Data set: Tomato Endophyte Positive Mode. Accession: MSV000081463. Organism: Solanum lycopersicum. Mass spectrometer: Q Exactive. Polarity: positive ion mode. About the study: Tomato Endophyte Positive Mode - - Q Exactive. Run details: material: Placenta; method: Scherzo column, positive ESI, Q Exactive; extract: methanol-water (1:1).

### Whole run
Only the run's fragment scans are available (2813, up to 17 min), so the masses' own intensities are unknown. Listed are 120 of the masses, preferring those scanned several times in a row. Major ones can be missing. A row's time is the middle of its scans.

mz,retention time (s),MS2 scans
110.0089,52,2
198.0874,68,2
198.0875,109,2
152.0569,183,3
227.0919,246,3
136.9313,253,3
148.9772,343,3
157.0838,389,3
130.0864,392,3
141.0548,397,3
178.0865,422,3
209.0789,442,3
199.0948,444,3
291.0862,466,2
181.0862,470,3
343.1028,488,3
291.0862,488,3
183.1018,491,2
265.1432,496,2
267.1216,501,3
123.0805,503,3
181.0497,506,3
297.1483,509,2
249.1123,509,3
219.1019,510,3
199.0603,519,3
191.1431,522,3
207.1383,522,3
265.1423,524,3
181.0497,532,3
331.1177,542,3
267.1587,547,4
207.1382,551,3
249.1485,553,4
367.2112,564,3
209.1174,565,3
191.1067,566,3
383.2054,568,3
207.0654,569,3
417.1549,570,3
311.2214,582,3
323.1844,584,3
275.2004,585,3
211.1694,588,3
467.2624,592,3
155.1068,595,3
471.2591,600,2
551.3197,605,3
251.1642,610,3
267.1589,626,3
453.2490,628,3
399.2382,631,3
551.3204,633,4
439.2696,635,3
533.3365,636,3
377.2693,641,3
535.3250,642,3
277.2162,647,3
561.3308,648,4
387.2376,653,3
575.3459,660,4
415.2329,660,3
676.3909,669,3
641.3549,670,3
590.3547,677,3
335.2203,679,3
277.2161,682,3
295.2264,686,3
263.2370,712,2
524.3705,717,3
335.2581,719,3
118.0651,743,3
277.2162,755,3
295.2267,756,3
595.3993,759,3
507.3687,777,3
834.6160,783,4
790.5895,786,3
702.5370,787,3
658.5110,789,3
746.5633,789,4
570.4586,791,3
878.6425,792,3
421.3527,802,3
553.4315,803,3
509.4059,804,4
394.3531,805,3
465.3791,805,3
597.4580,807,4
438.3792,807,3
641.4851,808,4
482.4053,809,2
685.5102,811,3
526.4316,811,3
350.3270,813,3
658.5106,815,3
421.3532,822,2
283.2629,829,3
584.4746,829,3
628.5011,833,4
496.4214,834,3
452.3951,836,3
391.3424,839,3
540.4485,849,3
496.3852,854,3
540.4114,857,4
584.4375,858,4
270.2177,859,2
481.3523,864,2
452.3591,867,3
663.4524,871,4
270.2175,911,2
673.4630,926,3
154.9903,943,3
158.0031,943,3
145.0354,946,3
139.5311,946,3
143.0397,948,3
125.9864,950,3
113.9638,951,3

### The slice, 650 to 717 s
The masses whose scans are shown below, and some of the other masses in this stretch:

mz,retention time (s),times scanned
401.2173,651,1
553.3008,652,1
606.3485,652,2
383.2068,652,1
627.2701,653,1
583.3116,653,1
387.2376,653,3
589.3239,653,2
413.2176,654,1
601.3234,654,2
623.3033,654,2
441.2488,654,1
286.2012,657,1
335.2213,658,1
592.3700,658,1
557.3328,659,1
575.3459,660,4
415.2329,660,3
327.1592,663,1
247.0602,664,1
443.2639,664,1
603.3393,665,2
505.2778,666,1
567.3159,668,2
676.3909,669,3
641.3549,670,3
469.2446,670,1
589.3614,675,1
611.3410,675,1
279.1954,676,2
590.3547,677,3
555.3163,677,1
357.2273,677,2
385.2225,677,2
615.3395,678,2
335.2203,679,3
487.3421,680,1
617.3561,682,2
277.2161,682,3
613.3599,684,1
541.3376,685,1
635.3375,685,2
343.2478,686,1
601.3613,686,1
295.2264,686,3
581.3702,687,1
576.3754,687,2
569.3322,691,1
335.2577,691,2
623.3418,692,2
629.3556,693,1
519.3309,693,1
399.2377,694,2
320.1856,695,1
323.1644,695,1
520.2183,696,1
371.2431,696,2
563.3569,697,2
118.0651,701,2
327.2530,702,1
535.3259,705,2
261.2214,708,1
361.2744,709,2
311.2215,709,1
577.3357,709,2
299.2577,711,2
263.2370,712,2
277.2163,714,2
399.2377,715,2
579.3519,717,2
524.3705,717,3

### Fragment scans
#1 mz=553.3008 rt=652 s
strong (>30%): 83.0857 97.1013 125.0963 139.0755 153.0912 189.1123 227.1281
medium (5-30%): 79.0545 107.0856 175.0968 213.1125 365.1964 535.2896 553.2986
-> Ion formula probably C29H45O10+. Another ion of the same compound would help confirm this. (p = 0.69).
Peaks: 79.0545 C6H7+ | 83.0857 C6H11+ | 97.1013 C7H13+ | 107.0856 C8H11+ | 125.0963 C8H13O+ | 139.0755 C8H11O2+ | 153.0912 C9H13O2+ | 175.0968 C8H15O4+ | 189.1123 C9H17O4+ | 213.1125 C11H17O4+ | 227.1281 C12H19O4+ | 365.1964 C20H29O6+ | 535.2896 C29H43O9+ (loss of H2O) | 553.2986 precursor

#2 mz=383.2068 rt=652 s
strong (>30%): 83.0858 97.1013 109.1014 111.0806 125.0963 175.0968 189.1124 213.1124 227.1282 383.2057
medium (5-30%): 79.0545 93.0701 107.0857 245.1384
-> The ion is best explained as C20H31O7+.
Peaks: 79.0545 C6H7+ | 83.0858 C6H11+ | 93.0701 C7H9+ | 97.1013 C7H13+ | 107.0857 C8H11+ | 109.1014 C8H13+ | 111.0806 C7H11O+ | 125.0963 C8H13O+ | 175.0968 C8H15O4+ | 189.1124 C9H17O4+ | 213.1124 C11H17O4+ | 227.1282 C12H19O4+ | 245.1384 C12H21O5+ | 383.2057 precursor

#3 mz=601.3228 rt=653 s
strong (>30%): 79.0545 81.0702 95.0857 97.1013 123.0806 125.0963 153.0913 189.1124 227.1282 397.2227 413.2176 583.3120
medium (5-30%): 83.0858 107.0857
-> Ion C30H49O12+, likely [M+H]+ of C30H48O12; structure open. (p = 0.92).
Peaks: 79.0545 C6H7+ | 81.0702 C6H9+ | 83.0858 C6H11+ | 95.0857 C7H11+ | 97.1013 C7H13+ | 107.0857 C8H11+ | 123.0806 C8H11O+ | 125.0963 C8H13O+ | 153.0913 C9H13O2+ | 189.1124 C9H17O4+ | 227.1282 C12H19O4+ | 397.2227 C21H33O7+ | 413.2176 C21H33O8+ | 583.3120 C30H47O11+ (loss of H2O)

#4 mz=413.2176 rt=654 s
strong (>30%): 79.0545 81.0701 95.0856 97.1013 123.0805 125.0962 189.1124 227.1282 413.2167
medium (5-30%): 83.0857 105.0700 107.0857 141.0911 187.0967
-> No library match. Candidate ion formulas, none certain: C21H33O8+ 0.87. The first would be C21H32O8 as [M+H]+. Under C21H33O8+: fragment formulas: 227.1282 C12H19O4+, 189.1124 C9H17O4+, 187.0967 C9H15O4+, 141.0911 C8H13O2+, 125.0962 C8H13O+, 123.0805 C8H11O+, 107.0857 C8H11+, 105.0700 C8H9+, 97.1013 C7H13+, 95.0856 C7H11+, 83.0857 C6H11+, 81.0701 C6H9+, 79.0545 C6H7+.

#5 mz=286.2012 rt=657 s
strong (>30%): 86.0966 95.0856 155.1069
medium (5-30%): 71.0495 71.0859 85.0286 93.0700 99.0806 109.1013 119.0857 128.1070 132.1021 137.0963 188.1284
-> Composition C15H28NO4+; not identified further. (p = 1.00). Class: Carboxylic acids and derivatives.
Peaks: 71.0495 C4H7O+ | 71.0859 C5H11+ | 85.0286 C4H5O2+ | 86.0966 C5H12N+ | 93.0700 C7H9+ | 95.0856 C7H11+ | 99.0806 C6H11O+ | 109.1013 C8H13+ | 119.0857 C9H11+ | 128.1070 C7H14NO+ | 132.1021 C6H14NO2+ | 137.0963 C9H13O+ | 155.1069 C9H15O2+ | 188.1284 C9H18NO3+ (loss of C6H10O)

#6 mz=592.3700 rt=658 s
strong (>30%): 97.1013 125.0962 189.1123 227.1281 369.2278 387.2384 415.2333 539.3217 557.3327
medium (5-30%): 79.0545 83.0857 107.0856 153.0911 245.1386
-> Ion C29H54NO11+, likely [M+NH4]+ of C29H50O11; structure open. (p = 0.99).
Peaks: 79.0545 C6H7+ | 83.0857 C6H11+ | 97.1013 C7H13+ | 107.0856 C8H11+ | 125.0962 C8H13O+ | 153.0911 C9H13O2+ | 189.1123 C9H17O4+ | 227.1281 C12H19O4+ | 245.1386 C12H21O5+ | 369.2278 C20H33O6+ | 387.2384 C20H35O7+ | 415.2333 C21H35O8+ | 539.3217 C29H47O9+ (loss of 2 H2O + NH3) | 557.3327 C29H49O10+ (loss of H2O + NH3)

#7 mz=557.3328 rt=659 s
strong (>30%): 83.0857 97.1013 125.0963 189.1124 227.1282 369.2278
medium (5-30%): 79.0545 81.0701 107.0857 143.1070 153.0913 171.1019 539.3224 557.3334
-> Comes out with scan 6, and together they fit one molecule, C29H50O11, as [M+NH4]+ there and [M+H-H2O]+ here. So this ion is probably C29H49O10+.
Peaks: 79.0545 C6H7+ | 81.0701 C6H9+ | 83.0857 C6H11+ | 97.1013 C7H13+ | 107.0857 C8H11+ | 125.0963 C8H13O+ | 143.1070 C8H15O2+ | 153.0913 C9H13O2+ | 171.1019 C9H15O3+ | 189.1124 C9H17O4+ | 227.1282 C12H19O4+ | 369.2278 C20H33O6+ | 539.3224 C29H47O9+ (loss of H2O) | 557.3334 precursor

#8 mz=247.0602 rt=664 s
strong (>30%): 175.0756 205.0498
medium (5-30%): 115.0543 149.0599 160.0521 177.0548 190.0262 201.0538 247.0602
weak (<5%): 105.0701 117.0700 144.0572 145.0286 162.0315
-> Composition C13H11O5+; not identified further. (p = 1.00).
Peaks: 115.0543 C9H7+ | 117.0700 C9H9+ | 149.0599 C9H9O2+ (loss of C4H2O3) | 160.0521 C10H8O2+• | 175.0756 C11H11O2+ (loss of C2O3) | 177.0548 C10H9O3+ (loss of C3H2O2) | 190.0262 C10H6O4+• | 205.0498 C11H9O4+ (loss of C2H2O) | 247.0602 precursor

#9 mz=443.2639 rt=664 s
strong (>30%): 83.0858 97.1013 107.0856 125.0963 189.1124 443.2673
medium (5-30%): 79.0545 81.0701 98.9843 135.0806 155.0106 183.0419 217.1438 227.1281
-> Composition C23H39O8+; not identified further. (p = 0.94).
Peaks: 79.0545 C6H7+ | 81.0701 C6H9+ | 83.0858 C6H11+ | 97.1013 C7H13+ | 107.0856 C8H11+ | 125.0963 C8H13O+ | 135.0806 C9H11O+ | 189.1124 C9H17O4+ | 217.1438 C11H21O4+ | 227.1281 C12H19O4+ | 443.2673 precursor

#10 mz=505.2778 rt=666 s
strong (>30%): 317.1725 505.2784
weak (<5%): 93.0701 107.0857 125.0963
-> Ion C26H42NaO8+, likely [M+Na]+ of C26H42O8; structure open. (p = 0.95).
Peaks: 317.1725 C17H26NaO4+ | 505.2784 precursor

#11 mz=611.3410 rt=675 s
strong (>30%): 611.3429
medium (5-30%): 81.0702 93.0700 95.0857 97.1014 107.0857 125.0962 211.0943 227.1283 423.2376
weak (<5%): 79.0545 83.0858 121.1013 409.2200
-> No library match. No confident formula. Fragments with one fitting formula: 125.0962 C8H13O+, 121.1013 C9H13+, 107.0857 C8H11+, 97.1014 C7H13+, 95.0857 C7H11+, 93.0700 C7H9+, 83.0858 C6H11+, 81.0702 C6H9+, 79.0545 C6H7+.

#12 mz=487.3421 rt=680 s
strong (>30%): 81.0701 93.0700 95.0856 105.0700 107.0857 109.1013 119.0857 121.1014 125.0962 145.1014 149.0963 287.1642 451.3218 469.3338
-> Composition C30H47O5+; not identified further. Another ion of the same compound would help confirm this. (p = 0.96).
Peaks: 81.0701 C6H9+ | 93.0700 C7H9+ | 95.0856 C7H11+ | 105.0700 C8H9+ | 107.0857 C8H11+ | 109.1013 C8H13+ | 119.0857 C9H11+ | 121.1014 C9H13+ | 125.0962 C8H13O+ | 145.1014 C11H13+ | 149.0963 C10H13O+ | 287.1642 C18H23O3+ | 451.3218 C30H43O3+ (loss of 2 H2O) | 469.3338 C30H45O4+ (loss of H2O)

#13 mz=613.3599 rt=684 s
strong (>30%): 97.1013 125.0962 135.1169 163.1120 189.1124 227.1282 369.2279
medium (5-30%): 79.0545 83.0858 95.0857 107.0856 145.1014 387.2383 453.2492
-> Ion C32H53O11+, likely [M+H]+ of C32H52O11; structure open. (p = 0.92).
Peaks: 79.0545 C6H7+ | 83.0858 C6H11+ | 95.0857 C7H11+ | 97.1013 C7H13+ | 107.0856 C8H11+ | 125.0962 C8H13O+ | 135.1169 C10H15+ | 145.1014 C11H13+ | 163.1120 C11H15O+ | 189.1124 C9H17O4+ | 227.1282 C12H19O4+ | 369.2279 C20H33O6+ | 387.2383 C20H35O7+ | 453.2492 C24H37O8+

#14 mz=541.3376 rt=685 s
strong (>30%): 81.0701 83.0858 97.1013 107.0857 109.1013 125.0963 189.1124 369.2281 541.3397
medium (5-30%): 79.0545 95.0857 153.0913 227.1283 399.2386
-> Precursor ion composition C29H49O9+; no structure assigned.
Peaks: 79.0545 C6H7+ | 81.0701 C6H9+ | 83.0858 C6H11+ | 95.0857 C7H11+ | 97.1013 C7H13+ | 107.0857 C8H11+ | 109.1013 C8H13+ | 125.0963 C8H13O+ | 153.0913 C9H13O2+ | 189.1124 C9H17O4+ | 227.1283 C12H19O4+ | 369.2281 C20H33O6+ | 399.2386 C21H35O7+ | 541.3397 precursor

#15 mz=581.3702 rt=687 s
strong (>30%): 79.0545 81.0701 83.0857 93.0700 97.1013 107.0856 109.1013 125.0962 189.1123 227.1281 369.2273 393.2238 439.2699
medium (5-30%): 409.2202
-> Composition C32H53O9+; not identified further. (p = 0.99).
Peaks: 79.0545 C6H7+ | 81.0701 C6H9+ | 83.0857 C6H11+ | 93.0700 C7H9+ | 97.1013 C7H13+ | 107.0856 C8H11+ | 109.1013 C8H13+ | 125.0962 C8H13O+ | 189.1123 C9H17O4+ | 227.1281 C12H19O4+ | 369.2273 C20H33O6+ | 439.2699 C24H39O7+

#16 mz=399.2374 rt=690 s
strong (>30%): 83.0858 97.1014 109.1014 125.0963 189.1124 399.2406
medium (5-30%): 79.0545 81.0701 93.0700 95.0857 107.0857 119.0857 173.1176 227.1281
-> Composition C21H35O7+; not identified further. Possibly formed in the source. (p = 0.94).
Peaks: 79.0545 C6H7+ | 81.0701 C6H9+ | 83.0858 C6H11+ | 93.0700 C7H9+ | 95.0857 C7H11+ | 97.1014 C7H13+ | 107.0857 C8H11+ | 109.1014 C8H13+ | 119.0857 C9H11+ | 125.0963 C8H13O+ | 173.1176 C9H17O3+ | 189.1124 C9H17O4+ | 227.1281 C12H19O4+ | 399.2406 precursor

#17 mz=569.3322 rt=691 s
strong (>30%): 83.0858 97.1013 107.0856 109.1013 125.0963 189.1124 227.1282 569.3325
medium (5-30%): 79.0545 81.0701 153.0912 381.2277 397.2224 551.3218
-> Formula only (level 4): ion C30H49O10+; adduct uncertain.
Peaks: 79.0545 C6H7+ | 81.0701 C6H9+ | 83.0858 C6H11+ | 97.1013 C7H13+ | 107.0856 C8H11+ | 109.1013 C8H13+ | 125.0963 C8H13O+ | 153.0912 C9H13O2+ | 189.1124 C9H17O4+ | 227.1282 C12H19O4+ | 381.2277 C21H33O6+ | 397.2224 C21H33O7+ | 551.3218 C30H47O9+ (loss of H2O) | 569.3325 precursor

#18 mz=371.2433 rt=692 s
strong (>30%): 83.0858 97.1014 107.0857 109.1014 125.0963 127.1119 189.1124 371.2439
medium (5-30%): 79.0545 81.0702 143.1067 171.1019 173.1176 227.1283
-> Ion C20H35O6+, likely [M+H]+ of C20H34O6; structure open. (p = 0.80).
Peaks: 79.0545 C6H7+ | 81.0702 C6H9+ | 83.0858 C6H11+ | 97.1014 C7H13+ | 107.0857 C8H11+ | 109.1014 C8H13+ | 125.0963 C8H13O+ | 127.1119 C8H15O+ | 143.1067 C8H15O2+ | 171.1019 C9H15O3+ | 173.1176 C9H17O3+ | 189.1124 C9H17O4+ | 227.1283 C12H19O4+ | 371.2439 precursor

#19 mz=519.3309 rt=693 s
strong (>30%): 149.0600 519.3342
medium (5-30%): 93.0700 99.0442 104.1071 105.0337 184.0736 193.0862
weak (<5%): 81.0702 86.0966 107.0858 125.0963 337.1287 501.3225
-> The ion is best explained as C30H47O7+.
Peaks: 81.0702 C6H9+ | 93.0700 C7H9+ | 99.0442 C5H7O2+ | 105.0337 C7H5O+ | 107.0858 C8H11+ | 125.0963 C8H13O+ | 149.0600 C9H9O2+ | 193.0862 C11H13O3+ | 337.1287 C17H21O7+ | 501.3225 C30H45O6+ (loss of H2O) | 519.3342 precursor

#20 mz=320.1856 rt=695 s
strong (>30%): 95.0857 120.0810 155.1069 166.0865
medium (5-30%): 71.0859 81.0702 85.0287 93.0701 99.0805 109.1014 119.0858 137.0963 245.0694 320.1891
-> Composition C18H26NO4+; not identified further. (p = 0.99).
Peaks: 71.0859 C5H11+ | 81.0702 C6H9+ | 85.0287 C4H5O2+ | 93.0701 C7H9+ | 95.0857 C7H11+ | 99.0805 C6H11O+ | 109.1014 C8H13+ | 119.0858 C9H11+ | 120.0810 C8H10N+ | 137.0963 C9H13O+ | 155.1069 C9H15O2+ | 166.0865 C9H12NO2+ | 320.1891 precursor

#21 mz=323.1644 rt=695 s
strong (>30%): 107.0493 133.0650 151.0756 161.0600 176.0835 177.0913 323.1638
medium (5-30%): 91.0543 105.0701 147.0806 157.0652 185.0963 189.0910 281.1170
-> The ion is best explained as C21H23O3+.
Peaks: 91.0543 C7H7+ | 105.0701 C8H9+ | 107.0493 C7H7O+ | 133.0650 C9H9O+ | 147.0806 C10H11O+ | 151.0756 C9H11O2+ | 157.0652 C11H9O+ | 161.0600 C10H9O2+ | 176.0835 C11H12O2+• | 177.0913 C11H13O2+ | 185.0963 C13H13O+ | 189.0910 C12H13O2+ | 281.1170 C18H17O3+ (loss of C3H6) | 323.1638 precursor

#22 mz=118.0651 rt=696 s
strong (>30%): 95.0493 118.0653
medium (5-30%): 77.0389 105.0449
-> Ion formula probably C8H8N+.

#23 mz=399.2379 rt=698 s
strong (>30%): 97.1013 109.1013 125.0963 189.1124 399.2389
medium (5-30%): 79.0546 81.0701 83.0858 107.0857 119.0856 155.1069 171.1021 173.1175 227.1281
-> Ion C21H35O7+, likely [M+H]+ of C21H34O7; structure open. (p = 0.74).
Peaks: 79.0546 C6H7+ | 81.0701 C6H9+ | 83.0858 C6H11+ | 97.1013 C7H13+ | 107.0857 C8H11+ | 109.1013 C8H13+ | 119.0856 C9H11+ | 125.0963 C8H13O+ | 155.1069 C9H15O2+ | 171.1021 C9H15O3+ | 173.1175 C9H17O3+ | 189.1124 C9H17O4+ | 227.1281 C12H19O4+ | 399.2389 precursor

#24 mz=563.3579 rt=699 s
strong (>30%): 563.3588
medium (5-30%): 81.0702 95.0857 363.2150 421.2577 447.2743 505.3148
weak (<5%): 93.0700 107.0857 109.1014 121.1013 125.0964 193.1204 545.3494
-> Ion formula probably C32H51O8+. (p = 0.80).
Ranked candidates for C32H50O8 [M+H]+: C=C1C=C(C)C(C)(O)CC(O)CC(=O)C(O)C(O)C(C)CC(C)OC(=O)C(C)=CCCC=CC2OC2CC(C)C1: 20% | amphidinolide H, C=C1C=C(C)C(C)CC(O)CC(=O)C(O)C(O)C(C)CC(CO)OC(=O)C(C)=CCCC=CC2OC2CC(C)C1: 6% | C=C1CC(C)CC2OC2C=CCCC=C(C)C(=O)OC(C)CC(C)C(O)C(O)C(=O)CC(O)CC(C)(O)C=C1C: 3% | other: 71%
Peaks: 81.0702 C6H9+ | 93.0700 C7H9+ | 95.0857 C7H11+ | 107.0857 C8H11+ | 109.1014 C8H13+ | 121.1013 C9H13+ | 125.0964 C8H13O+ | 421.2577 C24H37O6+ | 447.2743 C26H39O6+ | 505.3148 C29H45O7+ (loss of C3H6O) | 545.3494 C32H49O7+ (loss of H2O) | 563.3588 precursor

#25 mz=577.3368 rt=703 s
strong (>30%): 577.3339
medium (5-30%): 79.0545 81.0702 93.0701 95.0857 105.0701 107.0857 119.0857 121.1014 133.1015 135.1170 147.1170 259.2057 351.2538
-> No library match. Candidate ion formulas, none certain: C32H49O9+ 0.78. Under C32H49O9+: fragments: 351.2538 C21H35O4+, 259.2057 C18H27O+, 147.1170 C11H15+, 135.1170 C10H15+, 133.1015 C10H13+, 121.1014 C9H13+, 119.0857 C9H11+, 107.0857 C8H11+, 105.0701 C8H9+, 95.0857 C7H11+, 93.0701 C7H9+, 81.0702 C6H9+, 79.0545 C6H7+.

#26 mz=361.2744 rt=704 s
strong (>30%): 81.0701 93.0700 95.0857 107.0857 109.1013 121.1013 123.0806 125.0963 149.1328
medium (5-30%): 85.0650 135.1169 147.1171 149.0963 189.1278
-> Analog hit: FA 18:4 ethyl ester | [M+H]+ | delta +56.0262 | +C3H4O. So [M+H]+ of C23H36O3. The scaffold is a hypothesis.
Peaks: 81.0701 C6H9+ | 85.0650 C5H9O+ | 93.0700 C7H9+ | 95.0857 C7H11+ | 107.0857 C8H11+ | 109.1013 C8H13+ | 121.1013 C9H13+ | 123.0806 C8H11O+ | 125.0963 C8H13O+ | 135.1169 C10H15+ | 147.1171 C11H15+ | 149.0963 C10H13O+ | 149.1328 C11H17+ | 189.1278 C13H17O+

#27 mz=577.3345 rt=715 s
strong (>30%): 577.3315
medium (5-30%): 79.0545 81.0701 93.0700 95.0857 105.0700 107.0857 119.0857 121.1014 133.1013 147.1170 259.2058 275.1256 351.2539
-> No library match. Candidate ion formulas, none certain: C30H50NaO9+ 0.27. Fragments with one fitting formula: 147.1170 C11H15+, 133.1013 C10H13+, 121.1014 C9H13+, 119.0857 C9H11+, 107.0857 C8H11+, 105.0700 C8H9+, 95.0857 C7H11+, 93.0700 C7H9+, 81.0701 C6H9+, 79.0545 C6H7+.

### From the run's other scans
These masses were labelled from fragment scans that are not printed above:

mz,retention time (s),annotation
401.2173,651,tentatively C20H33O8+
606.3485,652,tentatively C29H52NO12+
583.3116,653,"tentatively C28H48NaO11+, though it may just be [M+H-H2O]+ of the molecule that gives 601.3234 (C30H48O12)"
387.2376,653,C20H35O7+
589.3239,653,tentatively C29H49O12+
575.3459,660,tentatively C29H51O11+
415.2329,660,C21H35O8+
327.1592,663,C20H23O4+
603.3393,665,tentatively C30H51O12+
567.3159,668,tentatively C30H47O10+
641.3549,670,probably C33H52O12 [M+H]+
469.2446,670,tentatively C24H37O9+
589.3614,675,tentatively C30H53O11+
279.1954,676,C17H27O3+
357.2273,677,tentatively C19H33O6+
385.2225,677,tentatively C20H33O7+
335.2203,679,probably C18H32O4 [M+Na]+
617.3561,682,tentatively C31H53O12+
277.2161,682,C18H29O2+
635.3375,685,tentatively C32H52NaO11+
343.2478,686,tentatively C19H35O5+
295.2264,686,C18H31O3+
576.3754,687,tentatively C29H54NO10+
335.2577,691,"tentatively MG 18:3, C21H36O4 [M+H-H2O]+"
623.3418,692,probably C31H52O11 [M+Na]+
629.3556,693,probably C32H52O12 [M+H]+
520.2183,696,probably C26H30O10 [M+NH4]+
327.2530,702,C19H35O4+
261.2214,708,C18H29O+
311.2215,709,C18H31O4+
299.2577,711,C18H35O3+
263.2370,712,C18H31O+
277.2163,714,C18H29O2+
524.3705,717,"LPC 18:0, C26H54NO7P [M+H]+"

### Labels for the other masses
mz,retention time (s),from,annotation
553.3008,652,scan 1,tentatively C29H45O10+
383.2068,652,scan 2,C20H31O7+
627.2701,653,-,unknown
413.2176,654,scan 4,unknown
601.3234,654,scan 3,probably C30H48O12 [M+H]+
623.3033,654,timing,probably [M+Na]+ of the molecule that gives 601.3234 (C30H48O12)
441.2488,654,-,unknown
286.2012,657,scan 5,C15H28NO4+
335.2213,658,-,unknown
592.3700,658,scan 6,probably C29H50O11 [M+NH4]+
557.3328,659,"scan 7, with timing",probably [M+H-H2O]+ of the molecule that gives 592.3700 (C29H50O11)
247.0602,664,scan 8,C13H11O5+
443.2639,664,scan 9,C23H39O8+
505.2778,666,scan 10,probably C26H42O8 [M+Na]+
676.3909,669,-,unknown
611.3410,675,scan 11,unknown
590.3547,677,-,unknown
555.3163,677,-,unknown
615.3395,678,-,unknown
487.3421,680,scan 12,probably C30H47O5+
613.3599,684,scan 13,probably C32H52O11 [M+H]+
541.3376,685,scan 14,C29H49O9+
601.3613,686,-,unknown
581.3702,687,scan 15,C32H53O9+
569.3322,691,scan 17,C30H49O10+
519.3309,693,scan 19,C30H47O7+
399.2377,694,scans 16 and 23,probably C21H34O7 [M+H]+
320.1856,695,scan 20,C18H26NO4+
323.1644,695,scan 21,C21H23O3+
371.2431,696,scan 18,probably C20H34O6 [M+H]+
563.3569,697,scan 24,tentatively C32H51O8+
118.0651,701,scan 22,tentatively C8H8N+
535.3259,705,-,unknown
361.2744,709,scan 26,probably C23H36O3 [M+H]+
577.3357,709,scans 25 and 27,unknown
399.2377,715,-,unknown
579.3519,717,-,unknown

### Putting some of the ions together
- At 654 s, 2 masses probably come from one molecule, C30H48O12: 601.3234 [M+H]+ and 623.3033 [M+Na]+.
- At 658 s, 2 masses probably come from one molecule, C29H50O11: 592.3700 [M+NH4]+ and 557.3328 [M+H-H2O]+.